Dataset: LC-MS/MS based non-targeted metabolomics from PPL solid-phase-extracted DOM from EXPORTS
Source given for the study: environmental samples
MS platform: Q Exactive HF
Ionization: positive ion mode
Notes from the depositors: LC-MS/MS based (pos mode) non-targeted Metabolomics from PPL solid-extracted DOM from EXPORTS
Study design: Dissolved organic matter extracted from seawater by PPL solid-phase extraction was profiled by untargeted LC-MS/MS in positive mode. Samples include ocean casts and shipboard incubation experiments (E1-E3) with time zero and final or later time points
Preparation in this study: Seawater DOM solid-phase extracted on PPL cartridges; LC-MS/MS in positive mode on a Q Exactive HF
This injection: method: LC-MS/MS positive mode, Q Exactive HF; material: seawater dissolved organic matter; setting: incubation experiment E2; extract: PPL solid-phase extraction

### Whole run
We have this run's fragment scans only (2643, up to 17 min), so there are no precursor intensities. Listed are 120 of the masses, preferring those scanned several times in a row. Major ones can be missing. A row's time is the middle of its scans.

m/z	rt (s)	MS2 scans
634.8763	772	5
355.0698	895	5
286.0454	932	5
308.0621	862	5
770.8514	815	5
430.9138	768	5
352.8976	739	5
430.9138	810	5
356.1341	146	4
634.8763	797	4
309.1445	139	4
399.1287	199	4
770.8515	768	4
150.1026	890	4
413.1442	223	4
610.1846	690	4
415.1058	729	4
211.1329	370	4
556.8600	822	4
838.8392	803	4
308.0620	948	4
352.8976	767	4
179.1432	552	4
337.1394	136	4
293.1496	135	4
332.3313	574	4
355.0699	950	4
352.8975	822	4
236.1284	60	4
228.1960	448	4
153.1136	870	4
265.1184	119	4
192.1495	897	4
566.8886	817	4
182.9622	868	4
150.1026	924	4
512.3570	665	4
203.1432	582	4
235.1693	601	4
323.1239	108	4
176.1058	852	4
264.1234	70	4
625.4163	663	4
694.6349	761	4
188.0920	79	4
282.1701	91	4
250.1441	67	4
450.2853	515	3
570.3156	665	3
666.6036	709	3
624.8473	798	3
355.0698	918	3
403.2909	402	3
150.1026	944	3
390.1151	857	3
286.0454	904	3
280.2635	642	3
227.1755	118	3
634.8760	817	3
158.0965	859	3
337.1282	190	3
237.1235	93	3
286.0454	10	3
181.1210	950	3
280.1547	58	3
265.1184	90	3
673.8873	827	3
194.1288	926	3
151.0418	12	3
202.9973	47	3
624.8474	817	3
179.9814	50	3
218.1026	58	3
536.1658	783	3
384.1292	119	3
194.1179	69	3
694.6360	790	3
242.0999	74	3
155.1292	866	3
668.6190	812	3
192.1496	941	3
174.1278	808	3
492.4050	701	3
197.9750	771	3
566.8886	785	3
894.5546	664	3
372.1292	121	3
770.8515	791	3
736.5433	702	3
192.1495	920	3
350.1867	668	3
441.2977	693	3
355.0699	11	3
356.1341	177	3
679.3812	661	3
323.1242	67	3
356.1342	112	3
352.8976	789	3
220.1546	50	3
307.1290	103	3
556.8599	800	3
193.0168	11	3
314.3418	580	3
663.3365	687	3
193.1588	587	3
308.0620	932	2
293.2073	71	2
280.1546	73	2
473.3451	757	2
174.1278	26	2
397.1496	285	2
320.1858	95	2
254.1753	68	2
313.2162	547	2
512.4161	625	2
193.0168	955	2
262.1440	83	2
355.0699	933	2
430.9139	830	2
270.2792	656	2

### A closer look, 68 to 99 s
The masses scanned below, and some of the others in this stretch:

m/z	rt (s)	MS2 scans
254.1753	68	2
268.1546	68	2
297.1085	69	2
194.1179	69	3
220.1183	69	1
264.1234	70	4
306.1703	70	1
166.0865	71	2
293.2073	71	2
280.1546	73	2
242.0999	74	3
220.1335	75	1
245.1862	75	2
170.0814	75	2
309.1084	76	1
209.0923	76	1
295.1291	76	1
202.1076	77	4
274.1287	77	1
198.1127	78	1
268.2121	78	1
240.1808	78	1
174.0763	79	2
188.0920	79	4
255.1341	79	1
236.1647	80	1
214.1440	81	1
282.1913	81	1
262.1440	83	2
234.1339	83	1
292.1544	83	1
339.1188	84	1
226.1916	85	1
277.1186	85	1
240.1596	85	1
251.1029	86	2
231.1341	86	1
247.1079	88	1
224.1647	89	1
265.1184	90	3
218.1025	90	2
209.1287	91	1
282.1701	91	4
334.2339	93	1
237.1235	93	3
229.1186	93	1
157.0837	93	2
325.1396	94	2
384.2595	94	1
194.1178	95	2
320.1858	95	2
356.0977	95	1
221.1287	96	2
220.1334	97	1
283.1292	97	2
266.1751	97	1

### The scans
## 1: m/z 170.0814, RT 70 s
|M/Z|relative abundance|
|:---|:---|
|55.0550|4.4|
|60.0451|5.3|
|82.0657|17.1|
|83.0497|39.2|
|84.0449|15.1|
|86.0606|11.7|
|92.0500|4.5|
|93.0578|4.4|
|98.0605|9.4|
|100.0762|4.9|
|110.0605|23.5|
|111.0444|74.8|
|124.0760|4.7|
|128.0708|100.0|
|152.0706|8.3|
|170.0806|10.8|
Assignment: Ion formula C8H12NO3+; adduct and structure open. May be an in-source fragment. Confidence 1.00.
Peak assignments: 55.0550 = C4H7+; 60.0451 = C2H6NO+; 82.0657 = C5H8N+ (loss of C3H4O3); 83.0497 = C5H7O+ (loss of C3H5NO2); 84.0449 = C4H6NO+ (loss of C4H6O2); 86.0606 = C4H8NO+ (loss of C4H4O2); 92.0500 = C6H6N+ (loss of C2H6O3); 98.0605 = C5H8NO+ (loss of C3H4O2); 100.0762 = C5H10NO+ (loss of C3H2O2); 110.0605 = C6H8NO+ (loss of C2H4O2); 111.0444 = C6H7O2+ (loss of C2H5NO); 124.0760 = C7H10NO+ (loss of CH2O2); 128.0708 = C6H10NO2+ (loss of C2H2O); 152.0706 = C8H10NO2+ (loss of H2O); 170.0806 = C8H12NO3+ (precursor)

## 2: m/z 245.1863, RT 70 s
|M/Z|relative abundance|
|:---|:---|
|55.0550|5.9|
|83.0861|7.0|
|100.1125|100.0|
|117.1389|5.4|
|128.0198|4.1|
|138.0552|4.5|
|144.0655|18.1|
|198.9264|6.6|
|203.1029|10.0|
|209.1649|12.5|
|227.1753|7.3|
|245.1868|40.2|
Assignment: Likely formula C12H24N2O3 ([M+H]+, ion C12H25N2O3+). Confidence 0.95.
Chance of each structure for C12H24N2O3 [M+H]+: 6-(6-aminohexylamino)-6-oxohexanoic acid, NCCCCCCNC(=O)CCCCC(=O)O (in silico) 0.19; something else 0.81
Peak assignments: 55.0550 = C4H7+; 83.0861 = C6H11+; 100.1125 = C6H14N+; 117.1389 = C6H17N2+; 144.0655 = C6H10NO3+; 209.1649 = C12H21N2O+ (loss of 2 H2O); 227.1753 = C12H23N2O2+ (loss of H2O); 245.1868 = C12H25N2O3+ (precursor)

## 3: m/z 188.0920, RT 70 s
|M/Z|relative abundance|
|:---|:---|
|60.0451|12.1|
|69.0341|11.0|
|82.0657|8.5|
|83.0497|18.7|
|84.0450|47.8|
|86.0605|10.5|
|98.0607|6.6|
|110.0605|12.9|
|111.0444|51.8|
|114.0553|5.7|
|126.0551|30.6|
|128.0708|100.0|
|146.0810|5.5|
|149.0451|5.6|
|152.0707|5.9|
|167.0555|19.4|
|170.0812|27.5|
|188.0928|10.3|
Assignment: Ion formula C8H14NO4+; adduct and structure open. May be an in-source fragment. Confidence 1.00.
Peak assignments: 60.0451 = C2H6NO+; 69.0341 = C4H5O+; 82.0657 = C5H8N+; 83.0497 = C5H7O+; 84.0450 = C4H6NO+; 86.0605 = C4H8NO+; 98.0607 = C5H8NO+ (loss of C3H6O3); 110.0605 = C6H8NO+ (loss of C2H6O3); 111.0444 = C6H7O2+ (loss of C2H7NO2); 114.0553 = C5H8NO2+ (loss of C3H6O2); 126.0551 = C6H8NO2+ (loss of C2H6O2); 128.0708 = C6H10NO2+ (loss of C2H4O2); 146.0810 = C6H12NO3+ (loss of C2H2O); 152.0707 = C8H10NO2+ (loss of 2 H2O); 170.0812 = C8H12NO3+ (loss of H2O); 188.0928 = C8H14NO4+ (precursor)

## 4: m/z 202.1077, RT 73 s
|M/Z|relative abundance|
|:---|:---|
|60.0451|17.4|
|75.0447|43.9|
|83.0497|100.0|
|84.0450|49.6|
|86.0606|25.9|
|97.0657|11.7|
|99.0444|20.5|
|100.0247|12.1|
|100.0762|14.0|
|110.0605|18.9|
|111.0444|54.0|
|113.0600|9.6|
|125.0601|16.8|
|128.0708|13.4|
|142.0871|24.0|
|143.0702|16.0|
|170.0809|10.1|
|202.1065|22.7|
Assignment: Ion formula C9H16NO4+; adduct and structure open. Confidence 1.00.
Peak assignments: 60.0451 = C2H6NO+; 75.0447 = C3H7O2+; 83.0497 = C5H7O+; 84.0450 = C4H6NO+; 86.0606 = C4H8NO+; 97.0657 = C6H9O+; 99.0444 = C5H7O2+; 100.0762 = C5H10NO+; 110.0605 = C6H8NO+ (loss of C3H8O3); 111.0444 = C6H7O2+ (loss of C3H9NO2); 113.0600 = C6H9O2+ (loss of C3H7NO2); 125.0601 = C7H9O2+ (loss of C2H7NO2); 128.0708 = C6H10NO2+ (loss of C3H6O2); 142.0871 = C7H12NO2+ (loss of C2H4O2); 143.0702 = C7H11O3+ (loss of C2H5NO); 170.0809 = C8H12NO3+ (loss of CH4O); 202.1065 = C9H16NO4+ (precursor)

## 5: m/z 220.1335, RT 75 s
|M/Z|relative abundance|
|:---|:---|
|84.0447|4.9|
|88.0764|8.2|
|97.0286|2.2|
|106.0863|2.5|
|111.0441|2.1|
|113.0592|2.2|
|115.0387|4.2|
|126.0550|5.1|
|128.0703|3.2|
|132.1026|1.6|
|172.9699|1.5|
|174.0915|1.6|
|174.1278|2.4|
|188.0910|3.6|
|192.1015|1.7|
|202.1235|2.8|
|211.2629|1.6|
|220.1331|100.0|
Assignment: Likely formula C13H17NO2 ([M+H]+, ion C13H18NO2+). Confidence 0.88.
Peak assignments: 84.0447 = C4H6NO+; 88.0764 = C4H10NO+; 97.0286 = C5H5O2+; 106.0863 = C4H12NO2+; 111.0441 = C6H7O2+; 113.0592 = C6H9O2+; 126.0550 = C6H8NO2+ (loss of C7H10); 128.0703 = C6H10NO2+ (loss of C7H8); 132.1026 = C6H14NO2+ (loss of C7H4); 174.0915 = C11H12NO+ (loss of C2H6O); 174.1278 = C12H16N+ (loss of CH2O2); 202.1235 = C13H16NO+ (loss of H2O); 220.1331 = C13H18NO2+ (precursor)

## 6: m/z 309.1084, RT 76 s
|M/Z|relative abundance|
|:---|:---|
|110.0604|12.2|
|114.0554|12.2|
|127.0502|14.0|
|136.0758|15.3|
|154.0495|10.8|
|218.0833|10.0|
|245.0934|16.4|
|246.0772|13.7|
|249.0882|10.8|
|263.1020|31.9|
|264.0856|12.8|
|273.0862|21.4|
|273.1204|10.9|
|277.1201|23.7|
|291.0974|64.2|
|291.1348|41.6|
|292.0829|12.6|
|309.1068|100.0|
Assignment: Tentative composition C14H17N2O6+.

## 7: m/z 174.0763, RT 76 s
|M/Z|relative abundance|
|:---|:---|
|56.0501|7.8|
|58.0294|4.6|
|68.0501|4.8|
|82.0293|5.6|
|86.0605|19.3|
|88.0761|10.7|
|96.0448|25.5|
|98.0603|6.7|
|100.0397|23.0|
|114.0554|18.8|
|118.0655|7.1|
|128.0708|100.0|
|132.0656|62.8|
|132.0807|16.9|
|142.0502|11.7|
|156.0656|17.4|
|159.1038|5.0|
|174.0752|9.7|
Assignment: Likely formula C7H11NO4 ([M+H]+, ion C7H12NO4+). Confidence 0.98.
Peak assignments: 56.0501 = C3H6N+; 58.0294 = C2H4NO+; 68.0501 = C4H6N+; 82.0293 = C4H4NO+ (loss of C3H8O3); 86.0605 = C4H8NO+ (loss of C3H4O3); 88.0761 = C4H10NO+ (loss of C3H2O3); 96.0448 = C5H6NO+ (loss of C2H6O3); 98.0603 = C5H8NO+ (loss of C2H4O3); 100.0397 = C4H6NO2+ (loss of C3H6O2); 114.0554 = C5H8NO2+ (loss of C2H4O2); 128.0708 = C6H10NO2+ (loss of CH2O2); 132.0656 = C5H10NO3+ (loss of C2H2O); 142.0502 = C6H8NO3+ (loss of CH4O); 156.0656 = C7H10NO3+ (loss of H2O); 174.0752 = C7H12NO4+ (precursor)

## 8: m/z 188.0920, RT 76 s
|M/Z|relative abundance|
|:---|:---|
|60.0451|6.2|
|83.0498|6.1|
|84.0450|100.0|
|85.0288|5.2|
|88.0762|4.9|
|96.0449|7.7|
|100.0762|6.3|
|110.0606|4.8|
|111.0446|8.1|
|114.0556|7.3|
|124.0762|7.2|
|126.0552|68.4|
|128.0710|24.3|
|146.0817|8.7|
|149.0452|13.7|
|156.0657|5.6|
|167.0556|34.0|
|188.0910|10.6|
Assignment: Ion formula C8H14NO4+; adduct and structure open. Confidence 1.00.
Peak assignments: 60.0451 = C2H6NO+; 83.0498 = C5H7O+; 84.0450 = C4H6NO+; 85.0288 = C4H5O2+; 88.0762 = C4H10NO+; 96.0449 = C5H6NO+ (loss of C3H8O3); 100.0762 = C5H10NO+ (loss of C3H4O3); 110.0606 = C6H8NO+ (loss of C2H6O3); 111.0446 = C6H7O2+ (loss of C2H7NO2); 114.0556 = C5H8NO2+ (loss of C3H6O2); 124.0762 = C7H10NO+ (loss of CH2O2 + H2O); 126.0552 = C6H8NO2+ (loss of C2H6O2); 128.0710 = C6H10NO2+ (loss of C2H4O2); 146.0817 = C6H12NO3+ (loss of C2H2O); 156.0657 = C7H10NO3+ (loss of CH4O); 188.0910 = C8H14NO4+ (precursor)

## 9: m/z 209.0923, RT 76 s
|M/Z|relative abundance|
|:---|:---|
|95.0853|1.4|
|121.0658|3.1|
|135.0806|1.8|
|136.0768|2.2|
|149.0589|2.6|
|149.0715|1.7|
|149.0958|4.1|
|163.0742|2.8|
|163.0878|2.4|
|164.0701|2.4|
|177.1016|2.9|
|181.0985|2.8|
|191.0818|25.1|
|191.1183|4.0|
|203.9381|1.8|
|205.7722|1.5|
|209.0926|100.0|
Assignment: Ion formula C10H13N2O3+; adduct and structure open. Confidence 1.00.
Chance of each structure for C10H12N2O3 [M+H]+: Allobarbital, C=CCC1(CC=C)C(=O)NC(=O)NC1=O 0.36; something else 0.64
Peak assignments: 95.0853 = C7H11+; 121.0658 = C8H9O+ (loss of C2H4N2O2); 135.0806 = C9H11O+ (loss of CH2N2O2); 136.0768 = C8H10NO+ (loss of C2H3NO2); 149.0715 = C8H9N2O+ (loss of C2H4O2); 163.0878 = C9H11N2O+ (loss of CH2O2); 181.0985 = C9H13N2O2+ (loss of CO); 191.0818 = C10H11N2O2+ (loss of H2O); 209.0926 = C10H13N2O3+ (precursor)

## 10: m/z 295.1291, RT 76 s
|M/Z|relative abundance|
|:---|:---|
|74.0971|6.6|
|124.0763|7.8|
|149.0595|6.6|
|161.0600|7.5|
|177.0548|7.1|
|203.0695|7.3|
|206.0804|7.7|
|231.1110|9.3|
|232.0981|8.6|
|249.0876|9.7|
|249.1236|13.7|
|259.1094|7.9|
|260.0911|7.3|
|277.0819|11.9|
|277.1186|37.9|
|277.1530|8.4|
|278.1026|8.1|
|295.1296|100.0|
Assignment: Ion formula C14H19N2O5+; adduct and structure open. Confidence 0.98.
Peak assignments: 74.0971 = C4H12N+; 124.0763 = C7H10NO+; 149.0595 = C9H9O2+; 161.0600 = C10H9O2+; 177.0548 = C10H9O3+; 232.0981 = C13H14NO3+ (loss of CH5NO2); 249.0876 = C12H13N2O4+ (loss of C2H6O); 249.1236 = C13H17N2O3+ (loss of CH2O2); 259.1094 = C14H15N2O3+ (loss of 2 H2O); 277.1186 = C14H17N2O4+ (loss of H2O); 278.1026 = C14H16NO5+ (loss of NH3); 295.1296 = C14H19N2O5+ (precursor)

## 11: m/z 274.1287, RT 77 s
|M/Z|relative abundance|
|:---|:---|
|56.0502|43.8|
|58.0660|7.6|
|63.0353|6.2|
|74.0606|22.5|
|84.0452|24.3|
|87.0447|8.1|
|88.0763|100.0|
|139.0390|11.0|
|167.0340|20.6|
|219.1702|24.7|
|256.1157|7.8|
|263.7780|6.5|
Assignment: Ion formula C12H20NO6+; adduct and structure open. Confidence 0.99.
Peak assignments: 56.0502 = C3H6N+; 58.0660 = C3H8N+; 74.0606 = C3H8NO+; 84.0452 = C4H6NO+; 87.0447 = C4H7O2+; 88.0763 = C4H10NO+; 139.0390 = C7H7O3+

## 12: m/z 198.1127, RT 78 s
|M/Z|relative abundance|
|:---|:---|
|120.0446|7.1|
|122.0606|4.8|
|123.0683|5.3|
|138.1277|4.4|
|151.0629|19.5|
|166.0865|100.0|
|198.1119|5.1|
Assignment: Likely formula C10H15NO3 ([M+H]+, ion C10H16NO3+). Confidence 0.97.
Peak assignments: 120.0446 = C7H6NO+; 122.0606 = C7H8NO+ (loss of C3H8O2); 151.0629 = C8H9NO2+•; 166.0865 = C9H12NO2+ (loss of CH4O); 198.1119 = C10H16NO3+ (precursor)

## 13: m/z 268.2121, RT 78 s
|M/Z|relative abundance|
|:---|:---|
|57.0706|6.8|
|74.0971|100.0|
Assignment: Tentative composition C12H30NO5+. Confidence 0.58.
Peak assignments: 57.0706 = C4H9+

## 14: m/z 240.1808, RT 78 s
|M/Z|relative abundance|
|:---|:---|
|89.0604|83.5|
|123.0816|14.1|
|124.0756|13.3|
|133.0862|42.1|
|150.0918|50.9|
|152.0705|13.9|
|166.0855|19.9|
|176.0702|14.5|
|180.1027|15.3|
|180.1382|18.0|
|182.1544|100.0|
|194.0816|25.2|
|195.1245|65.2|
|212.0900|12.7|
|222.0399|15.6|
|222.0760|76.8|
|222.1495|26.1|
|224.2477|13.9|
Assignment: Tentative composition C10H26NO5+.

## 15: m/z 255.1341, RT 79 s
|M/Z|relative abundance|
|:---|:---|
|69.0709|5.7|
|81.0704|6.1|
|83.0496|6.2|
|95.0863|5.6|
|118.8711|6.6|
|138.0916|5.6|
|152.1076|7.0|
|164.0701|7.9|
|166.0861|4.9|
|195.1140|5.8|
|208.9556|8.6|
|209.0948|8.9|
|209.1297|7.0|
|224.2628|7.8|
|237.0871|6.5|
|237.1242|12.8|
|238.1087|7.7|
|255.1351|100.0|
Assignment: Likely formula C12H18N2O4 ([M+H]+, ion C12H19N2O4+). Confidence 0.70.
Peak assignments: 69.0709 = C5H9+; 81.0704 = C6H9+; 83.0496 = C5H7O+; 95.0863 = C7H11+; 138.0916 = C8H12NO+; 152.1076 = C9H14NO+; 166.0861 = C9H12NO2+ (loss of C3H7NO2); 195.1140 = C10H15N2O2+ (loss of C2H4O2); 209.1297 = C11H17N2O2+ (loss of CH2O2); 237.1242 = C12H17N2O3+ (loss of H2O); 238.1087 = C12H16NO4+ (loss of NH3); 255.1351 = C12H19N2O4+ (precursor)

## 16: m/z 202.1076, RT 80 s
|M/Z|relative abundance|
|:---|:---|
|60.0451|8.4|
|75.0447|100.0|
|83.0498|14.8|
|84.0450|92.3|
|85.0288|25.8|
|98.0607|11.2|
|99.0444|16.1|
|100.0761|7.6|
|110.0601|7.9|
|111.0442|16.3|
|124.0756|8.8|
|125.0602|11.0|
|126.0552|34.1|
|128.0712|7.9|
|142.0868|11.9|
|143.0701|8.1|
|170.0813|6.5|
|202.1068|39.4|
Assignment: Ion formula C9H16NO4+; adduct and structure open. Confidence 1.00.
Peak assignments: 60.0451 = C2H6NO+; 75.0447 = C3H7O2+; 83.0498 = C5H7O+; 84.0450 = C4H6NO+; 85.0288 = C4H5O2+; 98.0607 = C5H8NO+; 99.0444 = C5H7O2+; 100.0761 = C5H10NO+; 110.0601 = C6H8NO+ (loss of C3H8O3); 111.0442 = C6H7O2+ (loss of C3H9NO2); 124.0756 = C7H10NO+ (loss of C2H6O3); 125.0602 = C7H9O2+ (loss of C2H7NO2); 126.0552 = C6H8NO2+ (loss of C3H8O2); 128.0712 = C6H10NO2+ (loss of C3H6O2); 142.0868 = C7H12NO2+ (loss of C2H4O2); 143.0701 = C7H11O3+ (loss of C2H5NO); 170.0813 = C8H12NO3+ (loss of CH4O); 202.1068 = C9H16NO4+ (precursor)

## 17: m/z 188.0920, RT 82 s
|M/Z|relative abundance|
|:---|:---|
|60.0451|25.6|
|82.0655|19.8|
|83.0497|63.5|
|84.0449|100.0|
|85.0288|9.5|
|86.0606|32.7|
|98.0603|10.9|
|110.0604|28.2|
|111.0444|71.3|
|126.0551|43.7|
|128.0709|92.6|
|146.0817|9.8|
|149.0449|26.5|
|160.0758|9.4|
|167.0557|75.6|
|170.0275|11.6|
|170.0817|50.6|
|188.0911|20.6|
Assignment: Ion formula C8H14NO4+; adduct and structure open. Confidence 1.00. Likely class: Organooxygen compounds.
Peak assignments: 60.0451 = C2H6NO+; 82.0655 = C5H8N+; 83.0497 = C5H7O+; 84.0449 = C4H6NO+; 85.0288 = C4H5O2+; 86.0606 = C4H8NO+; 98.0603 = C5H8NO+ (loss of C3H6O3); 110.0604 = C6H8NO+ (loss of C2H6O3); 111.0444 = C6H7O2+ (loss of C2H7NO2); 126.0551 = C6H8NO2+ (loss of C2H6O2); 128.0709 = C6H10NO2+ (loss of C2H4O2); 146.0817 = C6H12NO3+ (loss of C2H2O); 170.0817 = C8H12NO3+ (loss of H2O); 188.0911 = C8H14NO4+ (precursor)

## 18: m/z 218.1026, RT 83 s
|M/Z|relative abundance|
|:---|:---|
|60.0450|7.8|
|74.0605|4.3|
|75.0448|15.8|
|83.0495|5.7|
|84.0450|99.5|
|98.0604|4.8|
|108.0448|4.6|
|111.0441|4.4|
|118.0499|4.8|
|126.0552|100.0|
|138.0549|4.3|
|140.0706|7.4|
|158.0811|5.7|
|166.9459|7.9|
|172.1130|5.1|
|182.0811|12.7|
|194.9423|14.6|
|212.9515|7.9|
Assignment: Ion formula C9H16NO5+; adduct and structure open. Confidence 0.99.
Peak assignments: 60.0450 = C2H6NO+; 74.0605 = C3H8NO+; 75.0448 = C3H7O2+; 83.0495 = C5H7O+; 84.0450 = C4H6NO+; 98.0604 = C5H8NO+; 108.0448 = C6H6NO+; 111.0441 = C6H7O2+; 118.0499 = C4H8NO3+; 126.0552 = C6H8NO2+ (loss of C3H8O3); 138.0549 = C7H8NO2+; 140.0706 = C7H10NO2+ (loss of C2H6O3); 158.0811 = C7H12NO3+ (loss of C2H4O2); 182.0811 = C9H12NO3+ (loss of 2 H2O)

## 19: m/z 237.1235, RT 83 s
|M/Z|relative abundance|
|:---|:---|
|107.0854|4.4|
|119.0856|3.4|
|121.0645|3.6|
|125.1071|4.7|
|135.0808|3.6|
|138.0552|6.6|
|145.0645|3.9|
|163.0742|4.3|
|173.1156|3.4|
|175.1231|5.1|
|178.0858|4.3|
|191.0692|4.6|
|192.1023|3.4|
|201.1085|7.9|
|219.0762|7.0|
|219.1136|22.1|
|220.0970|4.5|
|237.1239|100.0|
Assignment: Ion formula C12H17N2O3+; adduct and structure open. Confidence 0.98.
Peak assignments: 107.0854 = C8H11+; 119.0856 = C9H11+; 121.0645 = C8H9O+; 125.1071 = C7H13N2+; 135.0808 = C9H11O+; 138.0552 = C7H8NO2+ (loss of C5H9NO); 145.0645 = C10H9O+ (loss of C2H8N2O2); 175.1231 = C11H15N2+ (loss of CH2O3); 192.1023 = C11H14NO2+ (loss of CH3NO); 219.1136 = C12H15N2O2+ (loss of H2O); 220.0970 = C12H14NO3+ (loss of NH3); 237.1239 = C12H17N2O3+ (precursor)

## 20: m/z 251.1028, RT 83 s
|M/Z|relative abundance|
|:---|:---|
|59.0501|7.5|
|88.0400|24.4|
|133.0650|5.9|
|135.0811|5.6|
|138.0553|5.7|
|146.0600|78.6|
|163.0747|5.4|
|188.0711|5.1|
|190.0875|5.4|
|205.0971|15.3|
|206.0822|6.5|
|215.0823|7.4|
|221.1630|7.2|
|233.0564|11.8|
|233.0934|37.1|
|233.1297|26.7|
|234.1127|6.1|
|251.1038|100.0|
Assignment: Ion formula C12H15N2O4+; adduct and structure open. Confidence 0.98.
Peak assignments: 59.0501 = C3H7O+; 88.0400 = C3H6NO2+; 133.0650 = C9H9O+; 135.0811 = C9H11O+; 138.0553 = C7H8NO2+; 146.0600 = C9H8NO+; 188.0711 = C11H10NO2+ (loss of CH5NO2); 190.0875 = C11H12NO2+ (loss of CH3NO2); 205.0971 = C11H13N2O2+ (loss of CH2O2); 206.0822 = C11H12NO3+ (loss of CH3NO); 215.0823 = C12H11N2O2+ (loss of 2 H2O); 233.0934 = C12H13N2O3+ (loss of H2O); 251.1038 = C12H15N2O4+ (precursor)

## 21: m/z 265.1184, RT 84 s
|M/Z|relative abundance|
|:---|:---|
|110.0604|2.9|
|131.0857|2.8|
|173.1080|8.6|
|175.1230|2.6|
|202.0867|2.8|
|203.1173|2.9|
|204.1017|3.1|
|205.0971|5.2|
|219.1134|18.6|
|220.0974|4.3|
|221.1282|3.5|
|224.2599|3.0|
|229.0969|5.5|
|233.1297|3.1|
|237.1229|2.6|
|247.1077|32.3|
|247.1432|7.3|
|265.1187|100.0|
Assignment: Ion formula C13H17N2O4+; adduct and structure open. Confidence 0.99.
Peak assignments: 110.0604 = C6H8NO+; 131.0857 = C10H11+; 173.1080 = C11H13N2+ (loss of C2H4O4); 175.1230 = C11H15N2+ (loss of C2H2O4); 202.0867 = C12H12NO2+ (loss of CH5NO2); 204.1017 = C12H14NO2+ (loss of CH3NO2); 205.0971 = C11H13N2O2+ (loss of C2H4O2); 219.1134 = C12H15N2O2+ (loss of CH2O2); 220.0974 = C12H14NO3+ (loss of CH3NO); 229.0969 = C13H13N2O2+ (loss of 2 H2O); 247.1077 = C13H15N2O3+ (loss of H2O); 265.1187 = C13H17N2O4+ (precursor)

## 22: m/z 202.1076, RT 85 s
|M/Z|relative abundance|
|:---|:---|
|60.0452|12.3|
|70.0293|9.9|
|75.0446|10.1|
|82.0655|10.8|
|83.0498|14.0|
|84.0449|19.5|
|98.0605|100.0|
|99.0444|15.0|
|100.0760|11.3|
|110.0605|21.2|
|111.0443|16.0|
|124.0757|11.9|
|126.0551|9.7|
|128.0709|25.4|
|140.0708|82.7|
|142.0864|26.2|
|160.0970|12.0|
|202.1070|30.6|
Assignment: Ion formula C9H16NO4+; adduct and structure open. Confidence 1.00.
Peak assignments: 60.0452 = C2H6NO+; 70.0293 = C3H4NO+; 75.0446 = C3H7O2+; 82.0655 = C5H8N+; 83.0498 = C5H7O+; 84.0449 = C4H6NO+; 98.0605 = C5H8NO+; 99.0444 = C5H7O2+; 100.0760 = C5H10NO+; 110.0605 = C6H8NO+ (loss of C3H8O3); 111.0443 = C6H7O2+ (loss of C3H9NO2); 124.0757 = C7H10NO+ (loss of C2H6O3); 126.0551 = C6H8NO2+ (loss of C3H8O2); 128.0709 = C6H10NO2+ (loss of C3H6O2); 140.0708 = C7H10NO2+ (loss of C2H6O2); 142.0864 = C7H12NO2+ (loss of C2H4O2); 160.0970 = C7H14NO3+ (loss of C2H2O); 202.1070 = C9H16NO4+ (precursor)

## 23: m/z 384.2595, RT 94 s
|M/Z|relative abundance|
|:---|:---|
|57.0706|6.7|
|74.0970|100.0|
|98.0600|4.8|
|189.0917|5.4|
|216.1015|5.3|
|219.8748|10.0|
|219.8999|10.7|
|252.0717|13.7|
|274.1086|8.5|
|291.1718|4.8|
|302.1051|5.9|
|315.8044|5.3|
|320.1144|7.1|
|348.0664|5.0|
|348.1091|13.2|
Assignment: By mass alone: 74.0970 C4H12N+. Ranked ion formulas (unconfirmed): C17H38NO8+, score 0.12. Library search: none.

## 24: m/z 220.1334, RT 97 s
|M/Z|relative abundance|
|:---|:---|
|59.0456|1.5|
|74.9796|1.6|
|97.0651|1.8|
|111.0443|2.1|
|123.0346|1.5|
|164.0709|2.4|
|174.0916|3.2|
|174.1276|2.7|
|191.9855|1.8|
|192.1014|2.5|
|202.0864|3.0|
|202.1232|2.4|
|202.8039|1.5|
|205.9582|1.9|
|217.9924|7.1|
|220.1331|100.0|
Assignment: Tentative composition C13H18NO2+.

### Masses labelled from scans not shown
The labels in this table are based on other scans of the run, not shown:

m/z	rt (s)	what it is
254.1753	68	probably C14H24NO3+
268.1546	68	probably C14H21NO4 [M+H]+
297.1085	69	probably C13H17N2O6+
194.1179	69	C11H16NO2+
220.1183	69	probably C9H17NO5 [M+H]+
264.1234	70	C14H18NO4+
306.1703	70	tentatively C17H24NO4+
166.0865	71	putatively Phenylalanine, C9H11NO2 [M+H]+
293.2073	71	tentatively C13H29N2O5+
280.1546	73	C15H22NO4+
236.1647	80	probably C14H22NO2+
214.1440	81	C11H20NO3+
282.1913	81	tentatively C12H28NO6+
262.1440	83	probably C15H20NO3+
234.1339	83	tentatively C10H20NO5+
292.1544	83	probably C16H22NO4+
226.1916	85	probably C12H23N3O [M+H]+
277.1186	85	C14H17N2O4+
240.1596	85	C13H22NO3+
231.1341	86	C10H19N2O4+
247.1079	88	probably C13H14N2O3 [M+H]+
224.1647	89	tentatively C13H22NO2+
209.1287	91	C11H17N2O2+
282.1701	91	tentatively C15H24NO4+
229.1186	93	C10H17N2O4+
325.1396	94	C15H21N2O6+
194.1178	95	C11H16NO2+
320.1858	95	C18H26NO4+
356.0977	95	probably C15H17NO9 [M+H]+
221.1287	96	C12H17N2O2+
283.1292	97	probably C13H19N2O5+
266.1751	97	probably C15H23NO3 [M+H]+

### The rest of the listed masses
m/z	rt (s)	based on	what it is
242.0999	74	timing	probably [M+Na]+ of the molecule that gives 220.1183 (C9H17NO5)
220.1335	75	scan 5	probably C13H17NO2 [M+H]+
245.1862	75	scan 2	probably C12H24N2O3 [M+H]+
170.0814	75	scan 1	C8H12NO3+
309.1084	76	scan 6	tentatively C14H17N2O6+
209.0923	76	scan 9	C10H13N2O3+
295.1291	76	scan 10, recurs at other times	C14H19N2O5+ (perhaps background, or a peak's tail)
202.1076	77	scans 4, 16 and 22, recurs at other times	C9H16NO4+ (perhaps background, or a peak's tail)
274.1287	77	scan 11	C12H20NO6+
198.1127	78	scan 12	probably C10H15NO3 [M+H]+
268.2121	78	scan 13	tentatively C12H30NO5+
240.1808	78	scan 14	tentatively C10H26NO5+, in a PEG-type series, so probably a contaminant
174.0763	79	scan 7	probably C7H11NO4 [M+H]+
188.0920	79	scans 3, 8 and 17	C8H14NO4+
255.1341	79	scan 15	probably C12H18N2O4 [M+H]+
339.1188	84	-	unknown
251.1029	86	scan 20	C12H15N2O4+
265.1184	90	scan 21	C13H17N2O4+
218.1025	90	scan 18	C9H16NO5+
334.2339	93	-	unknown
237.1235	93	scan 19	C12H17N2O3+
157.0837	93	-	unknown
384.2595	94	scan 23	unknown
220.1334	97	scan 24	tentatively C13H18NO2+

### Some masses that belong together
- At 69 s, 2 masses probably come from one molecule, C9H17NO5: 220.1183 [M+H]+ and 242.0999 [M+Na]+.